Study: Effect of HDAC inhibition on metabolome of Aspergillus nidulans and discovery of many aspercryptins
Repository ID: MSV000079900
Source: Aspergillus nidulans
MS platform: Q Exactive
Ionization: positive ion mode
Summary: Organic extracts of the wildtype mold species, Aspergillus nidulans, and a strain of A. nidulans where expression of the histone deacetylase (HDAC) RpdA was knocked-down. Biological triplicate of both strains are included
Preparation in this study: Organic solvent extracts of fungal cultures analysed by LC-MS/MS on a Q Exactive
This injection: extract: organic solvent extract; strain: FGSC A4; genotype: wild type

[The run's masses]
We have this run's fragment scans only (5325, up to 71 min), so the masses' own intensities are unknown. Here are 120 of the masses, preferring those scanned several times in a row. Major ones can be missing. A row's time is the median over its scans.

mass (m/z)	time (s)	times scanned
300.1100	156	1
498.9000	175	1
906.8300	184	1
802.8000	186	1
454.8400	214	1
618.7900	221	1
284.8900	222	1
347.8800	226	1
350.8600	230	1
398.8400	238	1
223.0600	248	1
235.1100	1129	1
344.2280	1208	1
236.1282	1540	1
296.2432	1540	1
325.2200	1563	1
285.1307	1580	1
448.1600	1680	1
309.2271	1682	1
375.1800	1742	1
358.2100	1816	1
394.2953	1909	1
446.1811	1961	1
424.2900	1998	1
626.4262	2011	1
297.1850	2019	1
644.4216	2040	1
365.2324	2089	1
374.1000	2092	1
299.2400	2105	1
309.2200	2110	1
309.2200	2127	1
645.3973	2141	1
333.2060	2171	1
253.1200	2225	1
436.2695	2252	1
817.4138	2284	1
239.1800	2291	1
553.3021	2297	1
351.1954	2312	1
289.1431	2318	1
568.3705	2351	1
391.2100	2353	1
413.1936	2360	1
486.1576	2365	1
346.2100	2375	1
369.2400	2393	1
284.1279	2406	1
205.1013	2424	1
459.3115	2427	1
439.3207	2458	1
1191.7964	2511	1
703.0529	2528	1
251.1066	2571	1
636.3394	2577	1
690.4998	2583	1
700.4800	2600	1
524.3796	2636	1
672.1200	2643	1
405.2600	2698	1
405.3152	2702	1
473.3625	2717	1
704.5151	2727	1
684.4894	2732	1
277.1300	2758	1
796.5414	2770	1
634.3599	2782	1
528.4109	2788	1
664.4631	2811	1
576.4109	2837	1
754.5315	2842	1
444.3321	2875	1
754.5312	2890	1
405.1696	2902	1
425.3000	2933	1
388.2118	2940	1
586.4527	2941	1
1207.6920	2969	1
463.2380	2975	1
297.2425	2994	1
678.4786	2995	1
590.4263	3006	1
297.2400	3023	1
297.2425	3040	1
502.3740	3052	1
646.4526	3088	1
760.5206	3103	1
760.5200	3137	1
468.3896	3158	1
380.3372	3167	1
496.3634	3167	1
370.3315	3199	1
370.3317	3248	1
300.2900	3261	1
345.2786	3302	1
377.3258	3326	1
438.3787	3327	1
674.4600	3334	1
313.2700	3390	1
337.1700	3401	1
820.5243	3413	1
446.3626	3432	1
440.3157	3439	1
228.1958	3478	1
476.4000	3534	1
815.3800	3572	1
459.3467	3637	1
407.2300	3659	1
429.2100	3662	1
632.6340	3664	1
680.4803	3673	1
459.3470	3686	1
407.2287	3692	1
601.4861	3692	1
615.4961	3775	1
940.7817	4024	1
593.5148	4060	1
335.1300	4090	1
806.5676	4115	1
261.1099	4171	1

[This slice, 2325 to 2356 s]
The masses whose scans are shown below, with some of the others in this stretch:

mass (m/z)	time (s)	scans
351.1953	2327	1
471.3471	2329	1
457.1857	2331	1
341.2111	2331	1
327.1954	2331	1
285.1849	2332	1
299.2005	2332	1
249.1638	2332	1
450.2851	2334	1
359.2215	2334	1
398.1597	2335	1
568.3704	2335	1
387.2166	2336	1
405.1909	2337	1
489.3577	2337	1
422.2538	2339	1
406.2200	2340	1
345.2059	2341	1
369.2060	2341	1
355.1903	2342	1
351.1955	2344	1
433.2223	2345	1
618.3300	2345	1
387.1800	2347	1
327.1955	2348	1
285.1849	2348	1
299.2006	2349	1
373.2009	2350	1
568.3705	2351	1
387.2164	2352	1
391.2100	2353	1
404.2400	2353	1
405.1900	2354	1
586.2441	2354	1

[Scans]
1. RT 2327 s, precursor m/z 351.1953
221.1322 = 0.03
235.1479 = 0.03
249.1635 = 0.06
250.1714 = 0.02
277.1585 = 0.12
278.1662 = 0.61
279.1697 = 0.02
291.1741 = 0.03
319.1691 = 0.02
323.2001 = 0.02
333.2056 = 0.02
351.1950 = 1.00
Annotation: Ion formula probably C23H27O3+.

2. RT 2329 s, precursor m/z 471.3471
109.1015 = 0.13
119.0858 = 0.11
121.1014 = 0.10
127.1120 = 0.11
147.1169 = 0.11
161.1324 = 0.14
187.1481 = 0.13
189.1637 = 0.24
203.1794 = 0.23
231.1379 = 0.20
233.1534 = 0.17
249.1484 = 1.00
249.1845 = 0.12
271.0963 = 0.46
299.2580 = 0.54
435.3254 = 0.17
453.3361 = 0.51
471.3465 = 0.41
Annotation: The ion is C30H47O4+. (p = 1.00).
Peaks: 109.1015 = C8H13+; 119.0858 = C9H11+; 121.1014 = C9H13+; 127.1120 = C8H15O+; 147.1169 = C11H15+; 161.1324 = C12H17+; 187.1481 = C14H19+; 189.1637 = C14H21+; 203.1794 = C15H23+; 231.1379 = C15H19O2+; 233.1534 = C15H21O2+; 249.1484 = C15H21O3+; 299.2580 = C18H35O3+ (C12H12O lost); 435.3254 = C30H43O2+ (2 H2O lost); 453.3361 = C30H45O3+ (H2O lost); 471.3465 = precursor

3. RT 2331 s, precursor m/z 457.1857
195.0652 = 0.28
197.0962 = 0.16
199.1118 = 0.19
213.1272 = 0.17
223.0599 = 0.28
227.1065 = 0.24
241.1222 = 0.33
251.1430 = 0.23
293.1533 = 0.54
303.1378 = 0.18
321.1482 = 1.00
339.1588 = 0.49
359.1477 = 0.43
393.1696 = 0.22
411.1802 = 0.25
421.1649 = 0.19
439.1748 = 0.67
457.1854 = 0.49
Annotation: The ion is C25H29O8+. (p = 1.00).
Peaks: 195.0652 = C10H11O4+; 197.0962 = C14H13O+; 199.1118 = C14H15O+; 213.1272 = C15H17O+; 223.0599 = C11H11O5+; 227.1065 = C15H15O2+; 241.1222 = C16H17O2+; 251.1430 = C18H19O+; 303.1378 = C21H19O2+ (C4H10O6 lost); 321.1482 = C21H21O3+ (C4H8O5 lost); 339.1588 = C21H23O4+ (C4H6O4 lost); 393.1696 = C24H25O5+ (CH2O2 + H2O lost); 411.1802 = C24H27O6+ (CH2O2 lost); 421.1649 = C25H25O6+ (2 H2O lost); 439.1748 = C25H27O7+ (H2O lost); 457.1854 = precursor
Ranked candidates for C25H28O8 [M+H]+: 11% Brasilianoid I, C=C1C2(C)OC(=O)C3(O)C(C)OC(=O)C13C1(C)CCC3(C=CC(=O)OC3(C)C)C(C)=C1C2=O; 8% Dehydroaustinol, C=C1C2(C=CC(=O)OC2(C)C)CCC2(C)C13OC14C(=O)OC(C)(C(=C)C12C(=O)OC4C)C3O; 81% none of these

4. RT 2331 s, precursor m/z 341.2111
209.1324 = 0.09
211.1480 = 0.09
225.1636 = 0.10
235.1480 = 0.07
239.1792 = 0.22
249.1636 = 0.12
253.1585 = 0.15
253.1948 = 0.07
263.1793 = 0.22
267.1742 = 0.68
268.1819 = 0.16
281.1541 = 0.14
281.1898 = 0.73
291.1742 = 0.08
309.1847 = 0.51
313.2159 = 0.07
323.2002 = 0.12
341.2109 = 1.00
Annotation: The ion is C22H29O3+. (p = 1.00).
Peaks: 209.1324 = C16H17+ (C6H12O3 lost); 211.1480 = C16H19+ (C6H10O3 lost); 225.1636 = C17H21+ (C5H8O3 lost); 235.1480 = C18H19+ (C4H10O3 lost); 239.1792 = C18H23+ (C4H6O3 lost); 249.1636 = C19H21+ (C3H8O3 lost); 253.1585 = C18H21O+ (C4H8O2 lost); 253.1948 = C19H25+ (C3H4O3 lost); 263.1793 = C20H23+ (C2H6O3 lost); 267.1742 = C19H23O+ (C3H6O2 lost); 268.1819 = C19H24O+•; 281.1541 = C19H21O2+ (C3H8O lost); 281.1898 = C20H25O+ (C2H4O2 lost); 291.1742 = C21H23O+; 309.1847 = C21H25O2+ (CH4O lost); 313.2159 = C21H29O2+ (CO lost); 341.2109 = precursor

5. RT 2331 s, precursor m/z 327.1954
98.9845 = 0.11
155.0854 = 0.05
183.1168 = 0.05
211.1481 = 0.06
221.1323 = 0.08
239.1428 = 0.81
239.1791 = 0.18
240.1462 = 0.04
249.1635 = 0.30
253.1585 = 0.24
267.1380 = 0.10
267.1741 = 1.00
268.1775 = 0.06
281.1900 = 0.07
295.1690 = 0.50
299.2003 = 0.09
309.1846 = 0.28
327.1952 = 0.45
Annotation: The ion is C21H27O3+. (p = 1.00).
Peaks: 155.0854 = C12H11+ (C9H16O3 lost); 183.1168 = C14H15+ (C7H12O3 lost); 211.1481 = C16H19+ (C5H8O3 lost); 221.1323 = C17H17+ (C4H10O3 lost); 239.1428 = C17H19O+ (C4H8O2 lost); 239.1791 = C18H23+ (C3H4O3 lost); 249.1635 = C19H21+ (C2H6O3 lost); 253.1585 = C18H21O+ (C3H6O2 lost); 267.1380 = C18H19O2+ (C3H8O lost); 267.1741 = C19H23O+ (C2H4O2 lost); 281.1900 = C20H25O+ (CH2O2 lost); 295.1690 = C20H23O2+ (CH4O lost); 299.2003 = C20H27O2+ (CO lost); 309.1846 = C21H25O2+ (H2O lost); 327.1952 = precursor

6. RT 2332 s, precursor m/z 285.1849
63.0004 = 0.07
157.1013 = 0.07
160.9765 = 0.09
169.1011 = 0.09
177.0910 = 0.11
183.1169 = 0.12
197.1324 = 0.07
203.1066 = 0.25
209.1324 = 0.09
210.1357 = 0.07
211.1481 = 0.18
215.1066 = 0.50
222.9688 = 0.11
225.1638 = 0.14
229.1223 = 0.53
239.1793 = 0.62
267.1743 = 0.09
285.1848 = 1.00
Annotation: The ion is C19H25O2+. (p = 1.00).
Peaks: 157.1013 = C12H13+ (C7H12O2 lost); 169.1011 = C13H13+ (C6H12O2 lost); 177.0910 = C11H13O2+ (C8H12 lost); 183.1169 = C14H15+ (C5H10O2 lost); 197.1324 = C15H17+ (C4H8O2 lost); 203.1066 = C13H15O2+ (C6H10 lost); 209.1324 = C16H17+ (C3H8O2 lost); 211.1481 = C16H19+ (C3H6O2 lost); 215.1066 = C14H15O2+ (C5H10 lost); 225.1638 = C17H21+ (C2H4O2 lost); 229.1223 = C15H17O2+ (C4H8 lost); 239.1793 = C18H23+ (CH2O2 lost); 267.1743 = C19H23O+ (H2O lost); 285.1848 = precursor

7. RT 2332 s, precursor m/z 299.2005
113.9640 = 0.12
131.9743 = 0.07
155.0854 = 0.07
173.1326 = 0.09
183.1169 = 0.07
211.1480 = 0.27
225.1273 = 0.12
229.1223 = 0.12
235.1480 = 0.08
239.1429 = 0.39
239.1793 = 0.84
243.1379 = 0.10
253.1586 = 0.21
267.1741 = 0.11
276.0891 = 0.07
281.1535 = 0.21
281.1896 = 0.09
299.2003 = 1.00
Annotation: The ion is C20H27O2+. (p = 1.00).
Peaks: 155.0854 = C12H11+ (C8H16O2 lost); 173.1326 = C13H17+ (C7H10O2 lost); 183.1169 = C14H15+ (C6H12O2 lost); 211.1480 = C16H19+ (C4H8O2 lost); 225.1273 = C16H17O+ (C4H10O lost); 229.1223 = C15H17O2+ (C5H10 lost); 235.1480 = C18H19+; 239.1429 = C17H19O+ (C3H8O lost); 239.1793 = C18H23+ (C2H4O2 lost); 243.1379 = C16H19O2+ (C4H8 lost); 253.1586 = C18H21O+ (C2H6O lost); 267.1741 = C19H23O+ (CH4O lost); 299.2003 = precursor

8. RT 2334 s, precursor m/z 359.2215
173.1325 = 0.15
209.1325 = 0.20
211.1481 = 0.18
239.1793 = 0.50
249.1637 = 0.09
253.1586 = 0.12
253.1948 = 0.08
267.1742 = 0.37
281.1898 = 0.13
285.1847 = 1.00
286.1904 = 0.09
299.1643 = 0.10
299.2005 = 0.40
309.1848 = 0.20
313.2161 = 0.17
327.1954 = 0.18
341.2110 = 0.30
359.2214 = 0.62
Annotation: The ion is C22H31O4+. (p = 1.00).
Peaks: 173.1325 = C13H17+ (C9H14O4 lost); 209.1325 = C16H17+ (C6H14O4 lost); 211.1481 = C16H19+ (C6H12O4 lost); 239.1793 = C18H23+ (C4H8O4 lost); 249.1637 = C19H21+; 253.1586 = C18H21O+ (C4H10O3 lost); 267.1742 = C19H23O+ (C3H8O3 lost); 281.1898 = C20H25O+ (C2H6O3 lost); 285.1847 = C19H25O2+ (C3H6O2 lost); 299.1643 = C19H23O3+ (C3H8O lost); 299.2005 = C20H27O2+ (C2H4O2 lost); 309.1848 = C21H25O2+; 313.2161 = C21H29O2+ (CH2O2 lost); 327.1954 = C21H27O3+ (CH4O lost); 341.2110 = C22H29O3+ (H2O lost); 359.2214 = precursor

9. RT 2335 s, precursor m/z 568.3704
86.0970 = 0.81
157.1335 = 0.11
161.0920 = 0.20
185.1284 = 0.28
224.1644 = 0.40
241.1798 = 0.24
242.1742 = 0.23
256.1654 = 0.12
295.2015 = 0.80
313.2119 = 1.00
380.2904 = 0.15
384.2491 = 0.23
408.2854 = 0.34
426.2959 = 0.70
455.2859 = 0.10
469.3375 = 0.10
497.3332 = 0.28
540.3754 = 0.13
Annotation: C28H50N5O7+; most likely C28H49N5O7 as [M+H]+. No structure assigned. (p = 1.00).
Peaks: 86.0970 = C5H12N+; 157.1335 = C8H17N2O+; 161.0920 = C6H13N2O3+; 185.1284 = C9H17N2O2+; 224.1644 = C13H22NO2+; 241.1798 = C14H25O3+; 256.1654 = C12H22N3O3+; 295.2015 = C16H27N2O3+; 380.2904 = C21H38N3O3+ (C7H12N2O4 lost); 384.2491 = C19H34N3O5+ (C9H16N2O2 lost); 408.2854 = C22H38N3O4+ (C6H12N2O3 lost); 426.2959 = C22H40N3O5+ (C6H10N2O2 lost); 497.3332 = C25H45N4O6+ (C3H5NO lost); 540.3754 = C27H50N5O6+ (CO lost)
Ranked candidates for C28H49N5O7 [M+H]+: 8% CCCCCCCCC1CC(=O)NCC(=O)NC(C)C(=O)NC(CC(C)C)C(=O)NC(C)C(=O)NC(C)C(=O)O1 (in silico); 5% Isariin C, CCCCCCC1CC(=O)NCC(=O)NC(C(C)C)C(=O)NC(CC(C)C)C(=O)NC(C)C(=O)NC(C)C(=O)O1; 3% CCCCCCC(C)C1CC(=O)NCC(=O)NC(C)C(=O)NC(CC(C)C)C(=O)NC(C)C(=O)NC(C)C(=O)O1 (in silico); 84% none of these

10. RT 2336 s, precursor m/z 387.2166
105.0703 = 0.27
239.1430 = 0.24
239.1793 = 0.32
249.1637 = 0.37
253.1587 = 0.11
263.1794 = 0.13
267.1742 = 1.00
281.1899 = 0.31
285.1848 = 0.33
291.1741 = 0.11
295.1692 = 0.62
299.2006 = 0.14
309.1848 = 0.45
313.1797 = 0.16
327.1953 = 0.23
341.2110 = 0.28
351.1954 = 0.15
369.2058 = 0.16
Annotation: The ion is C23H31O5+. (p = 1.00).
Peaks: 105.0703 = C8H9+; 239.1430 = C17H19O+ (C6H12O4 lost); 239.1793 = C18H23+ (C5H8O5 lost); 249.1637 = C19H21+ (C4H10O5 lost); 253.1587 = C18H21O+ (C5H10O4 lost); 263.1794 = C20H23+ (C3H8O5 lost); 267.1742 = C19H23O+ (C4H8O4 lost); 281.1899 = C20H25O+ (C3H6O4 lost); 285.1848 = C19H25O2+ (C4H6O3 lost); 291.1741 = C21H23O+; 295.1692 = C20H23O2+ (C3H8O3 lost); 299.2006 = C20H27O2+ (C3H4O3 lost); 309.1848 = C21H25O2+ (C2H6O3 lost); 313.1797 = C20H25O3+ (C3H6O2 lost); 327.1953 = C21H27O3+ (C2H4O2 lost); 341.2110 = C22H29O3+ (CH2O2 lost); 351.1954 = C23H27O3+ (2 H2O lost); 369.2058 = C23H29O4+ (H2O lost)

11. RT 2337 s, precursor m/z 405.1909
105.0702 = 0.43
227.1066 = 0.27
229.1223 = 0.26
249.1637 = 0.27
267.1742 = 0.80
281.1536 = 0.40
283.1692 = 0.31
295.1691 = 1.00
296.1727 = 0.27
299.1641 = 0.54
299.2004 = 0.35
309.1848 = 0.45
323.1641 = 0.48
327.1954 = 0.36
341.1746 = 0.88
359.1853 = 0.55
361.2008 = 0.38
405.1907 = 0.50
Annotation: Ion formula probably C22H29O7+. (p = 0.65).
Peaks: 105.0702 = C8H9+; 227.1066 = C15H15O2+ (C7H14O5 lost); 229.1223 = C15H17O2+ (C7H12O5 lost); 249.1637 = C19H21+ (C3H8O7 lost); 267.1742 = C19H23O+ (C3H6O6 lost); 281.1536 = C19H21O2+ (C3H8O5 lost); 283.1692 = C19H23O2+ (C3H6O5 lost); 295.1691 = C20H23O2+ (C2H6O5 lost); 299.1641 = C19H23O3+ (C3H6O4 lost); 299.2004 = C20H27O2+ (C2H2O5 lost); 309.1848 = C21H25O2+ (CH4O5 lost); 323.1641 = C21H23O3+; 327.1954 = C21H27O3+ (CH2O4 lost); 341.1746 = C21H25O4+ (CH2O2 + H2O lost); 359.1853 = C21H27O5+ (CH2O2 lost); 361.2008 = C21H29O5+ (CO2 lost); 405.1907 = precursor

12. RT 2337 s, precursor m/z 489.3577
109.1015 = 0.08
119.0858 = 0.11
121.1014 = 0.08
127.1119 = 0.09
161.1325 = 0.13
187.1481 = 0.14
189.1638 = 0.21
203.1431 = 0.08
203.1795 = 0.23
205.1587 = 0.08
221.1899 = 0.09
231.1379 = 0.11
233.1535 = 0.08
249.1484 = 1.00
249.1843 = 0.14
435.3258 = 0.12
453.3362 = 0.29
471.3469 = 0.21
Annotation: The ion is C30H49O5+. (p = 1.00).
Peaks: 109.1015 = C8H13+; 119.0858 = C9H11+; 121.1014 = C9H13+; 127.1119 = C8H15O+; 161.1325 = C12H17+; 187.1481 = C14H19+; 189.1638 = C14H21+; 203.1431 = C14H19O+; 203.1795 = C15H23+; 205.1587 = C14H21O+; 221.1899 = C15H25O+; 231.1379 = C15H19O2+; 233.1535 = C15H21O2+; 249.1484 = C15H21O3+; 435.3258 = C30H43O2+ (3 H2O lost); 453.3362 = C30H45O3+ (2 H2O lost); 471.3469 = C30H47O4+ (H2O lost)

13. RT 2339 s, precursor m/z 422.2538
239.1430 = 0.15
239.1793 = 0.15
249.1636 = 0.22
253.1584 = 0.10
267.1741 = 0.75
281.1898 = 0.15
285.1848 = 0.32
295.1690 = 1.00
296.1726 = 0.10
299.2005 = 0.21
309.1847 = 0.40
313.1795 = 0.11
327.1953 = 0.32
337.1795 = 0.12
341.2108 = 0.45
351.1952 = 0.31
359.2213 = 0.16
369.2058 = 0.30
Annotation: C23H36NO6+; most likely C23H32O6 as [M+NH4]+. No structure assigned. (p = 0.98).
Peaks: 239.1793 = C18H23+ (C5H13NO6 lost); 281.1898 = C20H25O+; 285.1848 = C19H25O2+ (C4H11NO4 lost); 295.1690 = C20H23O2+; 299.2005 = C20H27O2+ (C3H9NO4 lost); 309.1847 = C21H25O2+; 313.1795 = C20H25O3+; 327.1953 = C21H27O3+; 337.1795 = C22H25O3+; 341.2108 = C22H29O3+; 351.1952 = C23H27O3+; 359.2213 = C22H31O4+ (CH5NO2 lost); 369.2058 = C23H29O4+ (2 H2O + NH3 lost)

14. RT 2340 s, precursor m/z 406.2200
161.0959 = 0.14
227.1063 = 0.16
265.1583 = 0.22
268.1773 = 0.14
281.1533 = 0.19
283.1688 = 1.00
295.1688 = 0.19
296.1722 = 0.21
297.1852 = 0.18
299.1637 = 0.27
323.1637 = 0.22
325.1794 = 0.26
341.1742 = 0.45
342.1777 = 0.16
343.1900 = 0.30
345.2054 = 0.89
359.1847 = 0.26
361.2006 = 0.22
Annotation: Mass differences fit CH3NO to 361.2006. No formula scored well. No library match.

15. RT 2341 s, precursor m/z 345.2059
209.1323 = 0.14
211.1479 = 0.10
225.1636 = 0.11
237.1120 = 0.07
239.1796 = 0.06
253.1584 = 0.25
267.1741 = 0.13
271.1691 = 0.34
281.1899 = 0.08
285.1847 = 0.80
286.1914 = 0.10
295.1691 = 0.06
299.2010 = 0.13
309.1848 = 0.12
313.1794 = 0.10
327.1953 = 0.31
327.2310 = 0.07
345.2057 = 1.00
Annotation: The ion is C21H29O4+. (p = 0.99).
Peaks: 209.1323 = C16H17+ (C5H12O4 lost); 211.1479 = C16H19+ (C5H10O4 lost); 225.1636 = C17H21+ (C4H8O4 lost); 237.1120 = C13H17O4+ (C8H12 lost); 239.1796 = C18H23+ (C3H6O4 lost); 253.1584 = C18H21O+ (C3H8O3 lost); 267.1741 = C19H23O+ (C2H6O3 lost); 271.1691 = C18H23O2+ (C3H6O2 lost); 281.1899 = C20H25O+ (CH2O2 + H2O lost); 285.1847 = C19H25O2+ (C2H4O2 lost); 295.1691 = C20H23O2+; 299.2010 = C20H27O2+ (CH2O2 lost); 309.1848 = C21H25O2+ (2 H2O lost); 327.1953 = C21H27O3+ (H2O lost); 345.2057 = precursor

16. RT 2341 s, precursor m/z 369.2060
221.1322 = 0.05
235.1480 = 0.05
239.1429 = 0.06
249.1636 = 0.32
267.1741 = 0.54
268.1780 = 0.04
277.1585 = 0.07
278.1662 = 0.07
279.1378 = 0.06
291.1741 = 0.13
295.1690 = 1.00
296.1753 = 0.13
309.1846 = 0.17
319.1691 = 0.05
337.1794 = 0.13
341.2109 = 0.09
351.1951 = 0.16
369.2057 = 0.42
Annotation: The ion is C23H29O4+. (p = 1.00).
Peaks: 221.1322 = C17H17+ (C6H12O4 lost); 235.1480 = C18H19+ (C5H10O4 lost); 239.1429 = C17H19O+ (C6H10O3 lost); 249.1636 = C19H21+ (C4H8O4 lost); 267.1741 = C19H23O+ (C4H6O3 lost); 277.1585 = C20H21O+ (C3H8O3 lost); 279.1378 = C19H19O2+ (C4H10O2 lost); 291.1741 = C21H23O+ (C2H6O3 lost); 295.1690 = C20H23O2+ (C3H6O2 lost); 319.1691 = C22H23O2+; 341.2109 = C22H29O3+ (CO lost); 369.2057 = precursor

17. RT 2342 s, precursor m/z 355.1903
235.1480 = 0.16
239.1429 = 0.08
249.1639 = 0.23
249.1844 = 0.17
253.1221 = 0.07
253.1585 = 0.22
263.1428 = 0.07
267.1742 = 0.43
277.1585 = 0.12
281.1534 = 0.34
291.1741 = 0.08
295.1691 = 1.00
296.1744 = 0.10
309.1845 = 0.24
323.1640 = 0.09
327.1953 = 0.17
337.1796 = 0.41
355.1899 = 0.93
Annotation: The ion is C22H27O4+. (p = 1.00).
Peaks: 235.1480 = C18H19+ (C4H8O4 lost); 239.1429 = C17H19O+ (C5H8O3 lost); 249.1639 = C19H21+ (C3H6O4 lost); 253.1221 = C17H17O2+ (C5H10O2 lost); 253.1585 = C18H21O+ (C4H6O3 lost); 263.1428 = C19H19O+ (C3H8O3 lost); 267.1742 = C19H23O+ (C3H4O3 lost); 277.1585 = C20H21O+ (C2H6O3 lost); 281.1534 = C19H21O2+ (C3H6O2 lost); 291.1741 = C21H23O+ (CH2O2 + H2O lost); 295.1691 = C20H23O2+ (C2H4O2 lost); 323.1640 = C21H23O3+ (CH4O lost); 327.1953 = C21H27O3+ (CO lost); 337.1796 = C22H25O3+ (H2O lost); 355.1899 = precursor

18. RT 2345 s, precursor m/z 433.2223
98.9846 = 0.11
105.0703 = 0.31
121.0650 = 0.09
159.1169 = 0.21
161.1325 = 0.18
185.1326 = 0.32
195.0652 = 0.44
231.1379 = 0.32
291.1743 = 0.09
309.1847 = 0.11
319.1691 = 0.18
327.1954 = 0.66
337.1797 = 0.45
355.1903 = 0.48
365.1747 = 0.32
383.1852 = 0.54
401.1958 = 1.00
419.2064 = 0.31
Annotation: C24H33O7+; most likely C24H32O7 as [M+H]+. No structure assigned. (p = 0.95).
Peaks: 105.0703 = C8H9+; 121.0650 = C8H9O+; 159.1169 = C12H15+; 161.1325 = C12H17+; 185.1326 = C14H17+; 195.0652 = C10H11O4+; 231.1379 = C15H19O2+; 291.1743 = C21H23O+; 309.1847 = C21H25O2+ (C3H8O5 lost); 319.1691 = C22H23O2+; 327.1954 = C21H27O3+ (C3H6O4 lost); 337.1797 = C22H25O3+; 355.1903 = C22H27O4+ (C2H6O3 lost); 365.1747 = C23H25O4+; 383.1852 = C23H27O5+; 401.1958 = C23H29O6+ (CH4O lost); 419.2064 = C23H31O7+ (CH2 lost)

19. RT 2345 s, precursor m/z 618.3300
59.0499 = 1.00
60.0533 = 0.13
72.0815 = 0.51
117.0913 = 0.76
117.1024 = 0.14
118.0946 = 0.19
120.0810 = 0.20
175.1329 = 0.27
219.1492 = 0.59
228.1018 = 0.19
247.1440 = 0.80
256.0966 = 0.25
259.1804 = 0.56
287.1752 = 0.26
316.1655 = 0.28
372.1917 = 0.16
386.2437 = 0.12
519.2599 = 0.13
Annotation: Small ions: 120.0810 C8H10N+, 117.1024 C5H13N2O+, 117.0913 C6H13O2+, 72.0815 C4H10N+. Possible markers: 120.0810 (phenylalanine immonium). No formula scored well. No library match.

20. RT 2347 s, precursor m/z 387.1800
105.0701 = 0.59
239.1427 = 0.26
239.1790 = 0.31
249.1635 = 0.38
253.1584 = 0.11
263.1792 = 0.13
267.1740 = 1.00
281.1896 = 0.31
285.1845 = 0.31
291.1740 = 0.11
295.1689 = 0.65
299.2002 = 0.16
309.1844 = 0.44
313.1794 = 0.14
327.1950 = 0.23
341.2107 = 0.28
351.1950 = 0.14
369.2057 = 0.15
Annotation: Ion formula probably C22H27O6+.

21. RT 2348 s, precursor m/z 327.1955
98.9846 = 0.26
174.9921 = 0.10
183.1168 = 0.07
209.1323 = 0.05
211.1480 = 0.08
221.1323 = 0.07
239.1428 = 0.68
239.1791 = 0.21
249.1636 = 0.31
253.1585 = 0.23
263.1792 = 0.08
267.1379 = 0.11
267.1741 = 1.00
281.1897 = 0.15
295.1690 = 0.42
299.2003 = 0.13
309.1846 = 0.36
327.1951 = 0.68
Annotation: The ion is C21H27O3+. (p = 1.00).
Peaks: 183.1168 = C14H15+ (C7H12O3 lost); 209.1323 = C16H17+ (C5H10O3 lost); 211.1480 = C16H19+ (C5H8O3 lost); 221.1323 = C17H17+ (C4H10O3 lost); 239.1428 = C17H19O+ (C4H8O2 lost); 249.1636 = C19H21+ (C2H6O3 lost); 253.1585 = C18H21O+ (C3H6O2 lost); 263.1792 = C20H23+ (CH2O2 + H2O lost); 267.1379 = C18H19O2+ (C3H8O lost); 267.1741 = C19H23O+ (C2H4O2 lost); 295.1690 = C20H23O2+ (CH4O lost); 299.2003 = C20H27O2+ (CO lost); 309.1846 = C21H25O2+ (H2O lost); 327.1951 = precursor

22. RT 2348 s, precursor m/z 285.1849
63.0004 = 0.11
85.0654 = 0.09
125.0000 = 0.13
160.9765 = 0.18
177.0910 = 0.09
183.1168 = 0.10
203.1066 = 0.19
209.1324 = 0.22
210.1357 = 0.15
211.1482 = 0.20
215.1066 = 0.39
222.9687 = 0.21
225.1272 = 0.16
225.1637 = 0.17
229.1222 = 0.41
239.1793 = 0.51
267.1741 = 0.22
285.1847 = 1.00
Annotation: The ion is C19H25O2+. (p = 1.00).
Peaks: 85.0654 = C5H9O+; 177.0910 = C11H13O2+ (C8H12 lost); 183.1168 = C14H15+ (C5H10O2 lost); 203.1066 = C13H15O2+ (C6H10 lost); 209.1324 = C16H17+ (C3H8O2 lost); 211.1482 = C16H19+ (C3H6O2 lost); 215.1066 = C14H15O2+ (C5H10 lost); 225.1272 = C16H17O+ (C3H8O lost); 225.1637 = C17H21+ (C2H4O2 lost); 229.1222 = C15H17O2+ (C4H8 lost); 239.1793 = C18H23+ (CH2O2 lost); 267.1741 = C19H23O+ (H2O lost); 285.1847 = precursor

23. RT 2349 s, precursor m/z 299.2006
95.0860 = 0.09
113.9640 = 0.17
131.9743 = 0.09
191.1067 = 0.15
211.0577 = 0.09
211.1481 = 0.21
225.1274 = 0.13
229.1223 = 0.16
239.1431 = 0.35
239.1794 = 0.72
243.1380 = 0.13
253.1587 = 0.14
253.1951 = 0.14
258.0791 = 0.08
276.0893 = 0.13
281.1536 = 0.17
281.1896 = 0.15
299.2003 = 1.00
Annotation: The ion is C20H27O2+. (p = 1.00).
Peaks: 95.0860 = C7H11+; 191.1067 = C12H15O2+ (C8H12 lost); 211.1481 = C16H19+ (C4H8O2 lost); 225.1274 = C16H17O+ (C4H10O lost); 229.1223 = C15H17O2+ (C5H10 lost); 239.1431 = C17H19O+ (C3H8O lost); 239.1794 = C18H23+ (C2H4O2 lost); 243.1380 = C16H19O2+ (C4H8 lost); 253.1587 = C18H21O+ (C2H6O lost); 253.1951 = C19H25+ (CH2O2 lost); 299.2003 = precursor

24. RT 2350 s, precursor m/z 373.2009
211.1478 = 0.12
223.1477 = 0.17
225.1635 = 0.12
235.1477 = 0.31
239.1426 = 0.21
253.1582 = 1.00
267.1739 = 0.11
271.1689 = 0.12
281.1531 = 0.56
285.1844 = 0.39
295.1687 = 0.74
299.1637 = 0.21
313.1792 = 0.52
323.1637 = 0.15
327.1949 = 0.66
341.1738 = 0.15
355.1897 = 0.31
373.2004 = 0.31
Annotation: The ion is C22H29O5+.

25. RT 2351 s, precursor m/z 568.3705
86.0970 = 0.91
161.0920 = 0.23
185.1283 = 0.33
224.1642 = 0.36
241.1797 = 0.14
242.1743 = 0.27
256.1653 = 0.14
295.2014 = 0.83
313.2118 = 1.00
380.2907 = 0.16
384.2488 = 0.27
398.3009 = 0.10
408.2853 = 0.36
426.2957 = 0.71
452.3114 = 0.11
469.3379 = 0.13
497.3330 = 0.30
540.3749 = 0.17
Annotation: C28H50N5O7+; most likely C28H49N5O7 as [M+H]+. No structure assigned. (p = 1.00). Class: Peptidomimetics.
Peaks: 86.0970 = C5H12N+; 161.0920 = C6H13N2O3+; 185.1283 = C9H17N2O2+; 224.1642 = C13H22NO2+; 241.1797 = C14H25O3+; 313.2118 = C14H27N5O3+•; 380.2907 = C21H38N3O3+ (C7H12N2O4 lost); 398.3009 = C21H40N3O4+ (C7H10N2O3 lost); 408.2853 = C22H38N3O4+ (C6H12N2O3 lost); 497.3330 = C25H45N4O6+ (C3H5NO lost)
Ranked candidates for C28H49N5O7 [M+H]+: 8% CCCCCCCCC1CC(=O)NCC(=O)NC(C)C(=O)NC(CC(C)C)C(=O)NC(C)C(=O)NC(C)C(=O)O1 (in silico); 5% Isariin C, CCCCCCC1CC(=O)NCC(=O)NC(C(C)C)C(=O)NC(CC(C)C)C(=O)NC(C)C(=O)NC(C)C(=O)O1; 3% CCCCCCC(C)C1CC(=O)NCC(=O)NC(C)C(=O)NC(CC(C)C)C(=O)NC(C)C(=O)NC(C)C(=O)O1 (in silico); 84% none of these

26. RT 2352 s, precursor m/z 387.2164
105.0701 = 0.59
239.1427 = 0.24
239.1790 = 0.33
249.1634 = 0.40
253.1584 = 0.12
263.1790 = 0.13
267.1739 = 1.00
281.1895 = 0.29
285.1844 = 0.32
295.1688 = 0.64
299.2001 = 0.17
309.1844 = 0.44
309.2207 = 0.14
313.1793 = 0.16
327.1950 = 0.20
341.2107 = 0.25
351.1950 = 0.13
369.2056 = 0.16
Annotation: The ion is C23H31O5+.

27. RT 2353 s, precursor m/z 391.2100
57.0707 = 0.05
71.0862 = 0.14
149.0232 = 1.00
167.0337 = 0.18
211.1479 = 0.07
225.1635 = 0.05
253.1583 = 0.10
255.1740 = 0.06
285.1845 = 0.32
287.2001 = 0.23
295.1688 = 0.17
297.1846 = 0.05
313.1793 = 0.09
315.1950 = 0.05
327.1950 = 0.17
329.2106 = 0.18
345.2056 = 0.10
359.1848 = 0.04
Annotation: C22H31O6+; most likely C22H30O6 as [M+H]+. No structure assigned. (p = 0.98).
Peaks: 57.0707 = C4H9+; 71.0862 = C5H11+; 149.0232 = C8H5O3+; 167.0337 = C8H7O4+; 211.1479 = C16H19+ (C6H12O6 lost); 225.1635 = C17H21+ (C5H10O6 lost)

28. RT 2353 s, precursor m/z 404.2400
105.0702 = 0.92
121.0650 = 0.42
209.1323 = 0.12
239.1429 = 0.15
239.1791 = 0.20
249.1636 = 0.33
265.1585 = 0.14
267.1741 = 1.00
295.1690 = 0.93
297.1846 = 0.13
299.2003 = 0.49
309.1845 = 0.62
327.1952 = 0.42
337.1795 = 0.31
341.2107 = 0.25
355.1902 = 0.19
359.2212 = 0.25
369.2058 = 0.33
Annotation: Small ions: 121.0650 C8H9O+, 105.0702 C8H9+. No formula scored well. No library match.

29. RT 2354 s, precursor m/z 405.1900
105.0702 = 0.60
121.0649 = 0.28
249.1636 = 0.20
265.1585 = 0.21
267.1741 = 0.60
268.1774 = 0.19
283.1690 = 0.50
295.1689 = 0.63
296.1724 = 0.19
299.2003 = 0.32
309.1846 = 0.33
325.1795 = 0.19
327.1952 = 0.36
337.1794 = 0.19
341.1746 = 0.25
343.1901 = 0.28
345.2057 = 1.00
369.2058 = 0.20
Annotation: Ion formula probably C22H29O7+. (p = 0.65).
Peaks: 105.0702 = C8H9+; 121.0649 = C8H9O+; 249.1636 = C19H21+ (C3H8O7 lost); 265.1585 = C19H21O+ (C3H8O6 lost); 267.1741 = C19H23O+ (C3H6O6 lost); 283.1690 = C19H23O2+ (C3H6O5 lost); 299.2003 = C20H27O2+ (C2H2O5 lost); 309.1846 = C21H25O2+ (CH4O5 lost); 325.1795 = C21H25O3+ (CH4O4 lost); 327.1952 = C21H27O3+ (CH2O4 lost); 341.1746 = C21H25O4+ (CH2O2 + H2O lost); 343.1901 = C21H27O4+ (CH2O3 lost)

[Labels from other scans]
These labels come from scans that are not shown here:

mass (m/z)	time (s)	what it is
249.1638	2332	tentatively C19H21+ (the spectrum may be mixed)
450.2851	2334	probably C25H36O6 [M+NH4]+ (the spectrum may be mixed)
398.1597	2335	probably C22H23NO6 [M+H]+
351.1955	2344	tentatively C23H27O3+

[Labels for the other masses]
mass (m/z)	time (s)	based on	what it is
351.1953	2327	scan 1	tentatively C23H27O3+
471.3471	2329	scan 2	C30H47O4+
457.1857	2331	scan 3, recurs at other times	C25H29O8+ (perhaps background, or a peak's tail)
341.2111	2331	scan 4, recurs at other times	C22H29O3+ (perhaps background, or a peak's tail)
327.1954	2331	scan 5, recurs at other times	C21H27O3+ (perhaps background, or a peak's tail)
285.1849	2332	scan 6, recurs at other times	C19H25O2+ (perhaps background, or a peak's tail)
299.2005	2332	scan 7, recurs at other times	C20H27O2+ (perhaps background, or a peak's tail)
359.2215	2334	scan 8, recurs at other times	C22H31O4+ (perhaps background, or a peak's tail)
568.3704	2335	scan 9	probably C28H49N5O7 [M+H]+
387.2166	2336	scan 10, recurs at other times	C23H31O5+ (perhaps background, or a peak's tail)
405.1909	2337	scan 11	tentatively C22H29O7+
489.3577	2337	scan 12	C30H49O5+
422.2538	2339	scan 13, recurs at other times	probably C23H32O6 [M+NH4]+ (perhaps background, or a peak's tail)
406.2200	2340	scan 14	unassigned
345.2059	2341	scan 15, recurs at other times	C21H29O4+ (perhaps background, or a peak's tail)
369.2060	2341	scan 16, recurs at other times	C23H29O4+ (perhaps background, or a peak's tail)
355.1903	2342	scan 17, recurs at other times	C22H27O4+ (perhaps background, or a peak's tail)
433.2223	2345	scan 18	probably C24H32O7 [M+H]+
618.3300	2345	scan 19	unassigned
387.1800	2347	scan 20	tentatively C22H27O6+
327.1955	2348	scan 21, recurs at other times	C21H27O3+ (perhaps background, or a peak's tail)
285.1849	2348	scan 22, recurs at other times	C19H25O2+ (perhaps background, or a peak's tail)
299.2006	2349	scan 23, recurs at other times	C20H27O2+ (perhaps background, or a peak's tail)
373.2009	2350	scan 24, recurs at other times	probably C22H29O5+ (perhaps background, or a peak's tail)
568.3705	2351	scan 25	probably C28H49N5O7 [M+H]+
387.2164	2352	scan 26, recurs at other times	probably C23H31O5+ (perhaps background, or a peak's tail)
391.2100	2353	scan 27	probably C22H30O6 [M+H]+
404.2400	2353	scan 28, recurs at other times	unassigned (perhaps background, or a peak's tail)
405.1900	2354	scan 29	tentatively C22H29O7+
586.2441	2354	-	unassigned